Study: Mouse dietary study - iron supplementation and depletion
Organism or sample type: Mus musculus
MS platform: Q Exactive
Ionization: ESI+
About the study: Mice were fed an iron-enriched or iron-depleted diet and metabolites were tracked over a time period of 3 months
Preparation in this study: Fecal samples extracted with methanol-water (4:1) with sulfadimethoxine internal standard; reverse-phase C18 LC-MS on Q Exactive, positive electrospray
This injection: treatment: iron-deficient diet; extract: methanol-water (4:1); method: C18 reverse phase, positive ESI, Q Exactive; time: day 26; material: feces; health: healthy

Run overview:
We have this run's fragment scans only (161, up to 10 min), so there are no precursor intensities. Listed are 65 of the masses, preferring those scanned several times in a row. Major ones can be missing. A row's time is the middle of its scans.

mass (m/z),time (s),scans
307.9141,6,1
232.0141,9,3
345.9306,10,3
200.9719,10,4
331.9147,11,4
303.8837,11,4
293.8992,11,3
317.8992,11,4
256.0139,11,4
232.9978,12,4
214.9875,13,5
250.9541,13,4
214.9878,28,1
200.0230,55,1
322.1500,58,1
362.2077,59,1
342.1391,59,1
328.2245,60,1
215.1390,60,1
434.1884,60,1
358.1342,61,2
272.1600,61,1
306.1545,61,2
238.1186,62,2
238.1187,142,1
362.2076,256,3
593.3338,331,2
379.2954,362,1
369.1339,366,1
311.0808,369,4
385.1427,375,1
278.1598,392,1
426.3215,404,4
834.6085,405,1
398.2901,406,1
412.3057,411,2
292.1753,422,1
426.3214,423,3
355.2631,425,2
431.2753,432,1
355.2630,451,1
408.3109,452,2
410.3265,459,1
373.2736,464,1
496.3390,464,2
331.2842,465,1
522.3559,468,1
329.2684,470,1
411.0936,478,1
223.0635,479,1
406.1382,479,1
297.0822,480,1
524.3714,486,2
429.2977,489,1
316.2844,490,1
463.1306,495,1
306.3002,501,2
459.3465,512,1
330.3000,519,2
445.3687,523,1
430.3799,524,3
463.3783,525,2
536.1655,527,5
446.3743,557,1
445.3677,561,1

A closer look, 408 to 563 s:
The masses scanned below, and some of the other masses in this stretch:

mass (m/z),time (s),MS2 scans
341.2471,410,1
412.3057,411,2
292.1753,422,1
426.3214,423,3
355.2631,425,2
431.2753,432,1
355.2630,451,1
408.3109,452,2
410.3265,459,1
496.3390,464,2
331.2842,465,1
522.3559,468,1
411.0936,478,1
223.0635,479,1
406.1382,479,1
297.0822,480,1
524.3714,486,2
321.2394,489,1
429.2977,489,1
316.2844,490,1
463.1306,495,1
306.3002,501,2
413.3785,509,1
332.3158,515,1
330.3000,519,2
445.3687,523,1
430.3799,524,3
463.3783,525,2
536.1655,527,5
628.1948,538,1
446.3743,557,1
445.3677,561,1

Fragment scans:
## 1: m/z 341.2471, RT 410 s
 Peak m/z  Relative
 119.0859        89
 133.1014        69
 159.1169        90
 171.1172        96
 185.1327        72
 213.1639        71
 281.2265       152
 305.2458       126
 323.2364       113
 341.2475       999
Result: Ion C23H33O2+, likely [M+H-2H2O]+ of C23H36O4; structure open. Confidence 0.82.
Chance of each structure for C23H36O4 [M+H-2H2O]+:
- CC(CC(=O)O)C1CCC2C3C=CC4CC(O)CCC4(C)C3CC(O)C12C (0.08)
- CC(CC(=O)O)C1C=CC2C3C(O)CC4CC(O)CCC4(C)C3CCC12C (in silico) (0.03)
- none of these (0.89)
Fragment ions:
- 341.2475: precursor
- 281.2265: C21H29+ (loss of C2H4O2)
- 213.1639: C16H21+
- 185.1327: C14H17+
- 171.1172: C13H15+
- 159.1169: C12H15+
- 133.1014: C10H13+
- 119.0859: C9H11+

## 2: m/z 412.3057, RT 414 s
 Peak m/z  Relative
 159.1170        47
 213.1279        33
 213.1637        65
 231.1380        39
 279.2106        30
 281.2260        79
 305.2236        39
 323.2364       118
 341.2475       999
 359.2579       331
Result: [M+NH4]+ of C23H38O5; best candidate, uncertain: Norcholic acid, CC(CC(=O)O)C1CCC2C3C(O)CC4CC(O)CCC4(C)C3CC(O)C12C. Confidence 0.53.
Chance of each structure for C23H38O5 [M+NH4]+:
- Norcholic acid, CC(CC(=O)O)C1CCC2C3C(O)CC4CC(O)CCC4(C)C3CC(O)C12C (0.53)
- CC(CCC(=O)O)C1CCC2C1C(O)CC1C2C(O)CC2CC(O)CCC21C (0.08)
- CC(CCC(=O)O)C1CCC2C3C(O)CC4CC(O)CCC4C3CC(O)C12C (0.05)
- Noravicholic acid, CC(CC(=O)O)C1C(O)CC2C3C(O)CC4CC(O)CCC4(C)C3CCC21C (0.04)
- CC(CCC(=O)O)C1C(O)CC2C1CCC1C2C(O)CC2CC(O)CCC21C (0.04)
- none of these (0.26)
Fragment ions:
- 359.2579: C23H35O3+ (loss of 2 H2O + NH3)
- 341.2475: C23H33O2+
- 281.2260: C21H29+
- 213.1637: C16H21+
- 159.1170: C12H15+

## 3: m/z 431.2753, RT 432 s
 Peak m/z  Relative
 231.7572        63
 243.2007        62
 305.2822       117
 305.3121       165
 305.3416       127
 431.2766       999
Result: Ion formula probably C24H40NaO5+. Another ion of the same compound would help confirm this.

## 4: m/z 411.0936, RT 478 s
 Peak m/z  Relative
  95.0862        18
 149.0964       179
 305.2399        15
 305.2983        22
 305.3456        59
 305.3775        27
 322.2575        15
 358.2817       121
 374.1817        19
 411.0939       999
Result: Fragments with one fitting formula: 149.0964 C10H13O+, 95.0862 C7H11+. No confident formula. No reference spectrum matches.

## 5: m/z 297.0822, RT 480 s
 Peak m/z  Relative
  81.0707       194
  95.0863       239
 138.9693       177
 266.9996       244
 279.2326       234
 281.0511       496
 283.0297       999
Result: Reads as metal adduct ion. A better scan would help confirm this. Confidence 0.78.

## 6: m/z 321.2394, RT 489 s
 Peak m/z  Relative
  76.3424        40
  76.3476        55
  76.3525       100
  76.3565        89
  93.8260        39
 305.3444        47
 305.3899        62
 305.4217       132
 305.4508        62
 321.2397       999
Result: Composition C18H34NaO3+; not identified further. Another ion of the same compound would help confirm this.

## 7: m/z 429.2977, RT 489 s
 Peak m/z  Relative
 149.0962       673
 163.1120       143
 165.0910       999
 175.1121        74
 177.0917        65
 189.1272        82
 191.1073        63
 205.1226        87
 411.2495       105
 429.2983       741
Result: Candidate ion formulas, none certain: C25H42NaO4+, score 0.53. Top candidate: [M+Na]+ of C25H42O4. Assuming C25H42NaO4+: fragments: 205.1226 C13H17O2+, 191.1073 C12H15O2+, 189.1272 C13H17O+, 177.0917 C11H13O2+, 175.1121 C12H15O+, 165.0910 C10H13O2+, 163.1120 C11H15O+, 149.0962 C10H13O+. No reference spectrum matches.

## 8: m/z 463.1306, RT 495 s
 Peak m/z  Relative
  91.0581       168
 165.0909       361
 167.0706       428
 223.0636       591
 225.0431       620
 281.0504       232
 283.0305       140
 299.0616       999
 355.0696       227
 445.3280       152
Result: Fragments with one fitting formula: 167.0706 C9H11O3+. No confident formula. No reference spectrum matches.

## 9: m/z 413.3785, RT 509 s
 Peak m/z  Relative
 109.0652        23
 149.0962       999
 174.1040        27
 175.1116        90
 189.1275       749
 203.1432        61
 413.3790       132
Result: [M+H-H2O]+ of C29H50O2; a weak lead is alpha-Tocopherol, Cc1c(C)c2c(c(C)c1O)CCC(C)(CCCC(C)CCCC(C)CCCC(C)C)O2 or something close to it. Confidence 0.62.
Fragment ions:
- 413.3790: precursor
- 203.1432: C14H19O+
- 189.1275: C13H17O+
- 175.1116: C12H15O+
- 149.0962: C10H13O+

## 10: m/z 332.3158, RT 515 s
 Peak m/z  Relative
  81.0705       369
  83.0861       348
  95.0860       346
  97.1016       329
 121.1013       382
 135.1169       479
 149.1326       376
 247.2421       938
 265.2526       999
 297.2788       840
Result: Ion C19H42NO3+, likely [M+NH4]+ of C19H38O3; structure open. Confidence 0.98.
Chance of each structure for C19H38O3 [M+NH4]+:
- Methyl 12-hydroxyoctadecanoate, CCCCCCC(O)CCCCCCCCCCC(=O)OC (0.14)
- methyl 10-hydroxyoctadecanoate, CCCCCCCCC(O)CCCCCCCCC(=O)OC (0.10)
- methyl (9R)-9-hydroxyoctadecanoate, CCCCCCCCCC(O)CCCCCCCC(=O)OC (0.08)
- methyl 11-hydroxyoctadecanoate, CCCCCCCC(O)CCCCCCCCCC(=O)OC (0.07)
- methyl 13-hydroxyoctadecanoate, CCCCCC(O)CCCCCCCCCCCC(=O)OC (0.03)
- none of these (0.58)
Fragment ions:
- 297.2788: C19H37O2+ (loss of H2O + NH3)
- 265.2526: C18H33O+
- 247.2421: C18H31+
- 149.1326: C11H17+
- 135.1169: C10H15+
- 121.1013: C9H13+
- 97.1016: C7H13+
- 95.0860: C7H11+
- 83.0861: C6H11+
- 81.0705: C6H9+

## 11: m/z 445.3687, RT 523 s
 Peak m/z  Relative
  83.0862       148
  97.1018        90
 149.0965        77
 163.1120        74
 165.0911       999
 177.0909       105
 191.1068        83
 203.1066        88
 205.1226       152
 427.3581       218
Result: Ion C29H49O3+, likely [M+H]+ of C29H48O3; structure open. Confidence 0.73. Class: Prenol lipids.
Chance of each structure for C29H48O3 [M+H]+:
- Cc1c(C)c2c(c(C)c1O)CC(=O)C(C)(CCCC(C)CCCC(C)CCCC(C)C)O2 (0.09)
- Cc1c(C)c2c(c(C)c1O)CCC(C)(CCCC(C)CCCC(C)CCCC1(C)CO1)O2 (in silico) (0.07)
- Cc1c(C)c2c(c(C)c1O)CCC(C)(CCCC(C)CCCC(C)CCC1OC1(C)C)O2 (in silico) (0.03)
- none of these (0.81)
Fragment ions:
- 427.3581: C29H47O2+ (loss of H2O)
- 205.1226: C13H17O2+
- 203.1066: C13H15O2+
- 191.1068: C12H15O2+
- 177.0909: C11H13O2+
- 165.0911: C10H13O2+
- 163.1120: C11H15O+
- 149.0965: C10H13O+
- 97.1018: C7H13+
- 83.0862: C6H11+

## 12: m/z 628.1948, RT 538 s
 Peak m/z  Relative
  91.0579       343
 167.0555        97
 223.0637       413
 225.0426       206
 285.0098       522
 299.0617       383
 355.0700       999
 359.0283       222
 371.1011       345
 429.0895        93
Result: Reads as siloxane background ion. Confidence 0.95.

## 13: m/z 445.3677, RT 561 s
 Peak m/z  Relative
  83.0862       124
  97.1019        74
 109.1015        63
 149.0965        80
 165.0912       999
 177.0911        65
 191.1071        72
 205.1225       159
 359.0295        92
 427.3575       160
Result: Ion C29H49O3+, likely [M+H]+ of C29H48O3; structure open. Confidence 0.72.
Chance of each structure for C29H48O3 [M+H]+:
- Cc1c(C)c2c(c(C)c1O)CC(=O)C(C)(CCCC(C)CCCC(C)CCCC(C)C)O2 (0.09)
- Cc1c(C)c2c(c(C)c1O)CCC(C)(CCCC(C)CCCC(C)CCCC1(C)CO1)O2 (in silico) (0.07)
- Cc1c(C)c2c(c(C)c1O)CCC(C)(CCCC(C)CCCC(C)CCC1OC1(C)C)O2 (in silico) (0.03)
- none of these (0.81)
Fragment ions:
- 427.3575: C29H47O2+ (loss of H2O)
- 205.1225: C13H17O2+
- 191.1071: C12H15O2+
- 177.0911: C11H13O2+
- 165.0912: C10H13O2+
- 149.0965: C10H13O+
- 109.1015: C8H13+
- 97.1019: C7H13+
- 83.0862: C6H11+

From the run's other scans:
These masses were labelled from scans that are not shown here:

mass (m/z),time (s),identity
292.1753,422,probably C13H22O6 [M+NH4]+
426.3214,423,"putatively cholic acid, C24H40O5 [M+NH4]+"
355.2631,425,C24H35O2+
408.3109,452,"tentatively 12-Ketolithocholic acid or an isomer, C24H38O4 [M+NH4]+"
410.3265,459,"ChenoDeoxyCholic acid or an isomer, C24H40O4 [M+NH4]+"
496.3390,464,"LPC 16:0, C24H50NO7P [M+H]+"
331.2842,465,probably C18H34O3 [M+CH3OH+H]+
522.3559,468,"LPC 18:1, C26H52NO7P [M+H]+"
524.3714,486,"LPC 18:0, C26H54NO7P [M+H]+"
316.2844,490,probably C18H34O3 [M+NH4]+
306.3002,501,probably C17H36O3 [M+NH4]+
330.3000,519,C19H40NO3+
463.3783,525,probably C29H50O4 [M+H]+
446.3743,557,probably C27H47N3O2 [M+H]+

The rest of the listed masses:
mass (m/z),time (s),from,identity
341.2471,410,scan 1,probably C23H36O4 [M+H-2H2O]+
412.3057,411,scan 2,"tentatively Norcholic acid, C23H38O5 [M+NH4]+"
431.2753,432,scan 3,tentatively C24H40NaO5+
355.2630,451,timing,probably [M+H-2H2O]+ of the molecule that gives 408.3109 (tentatively 12-Ketolithocholic acid or an isomer)
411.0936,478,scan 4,unknown
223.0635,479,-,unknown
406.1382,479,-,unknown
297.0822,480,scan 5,probably a metal adduct ion
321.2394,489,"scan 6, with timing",probably [M+Na]+ of the molecule that gives 316.2844 (C18H34O3)
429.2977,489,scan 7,unknown
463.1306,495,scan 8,unknown
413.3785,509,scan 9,"tentatively alpha-Tocopherol or an isomer, C29H50O2 [M+H-H2O]+"
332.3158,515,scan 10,probably C19H38O3 [M+NH4]+
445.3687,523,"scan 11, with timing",probably [M+H-H2O]+ of the molecule that gives 463.3783 (C29H50O4)
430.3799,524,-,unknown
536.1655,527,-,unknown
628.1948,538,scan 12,probably a siloxane background ion
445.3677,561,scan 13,probably C29H48O3 [M+H]+

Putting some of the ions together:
- At 452 s, 2 masses probably come from one molecule, tentatively 12-Ketolithocholic acid or an isomer (C24H38O4): 408.3109 [M+NH4]+ and 355.2630 [M+H-2H2O]+.
- At 490 s, 2 masses probably come from one molecule, C18H34O3: 316.2844 [M+NH4]+ and 321.2394 [M+Na]+.
- At 525 s, 2 masses probably come from one molecule, C29H50O4: 463.3783 [M+H]+ and 445.3687 [M+H-H2O]+.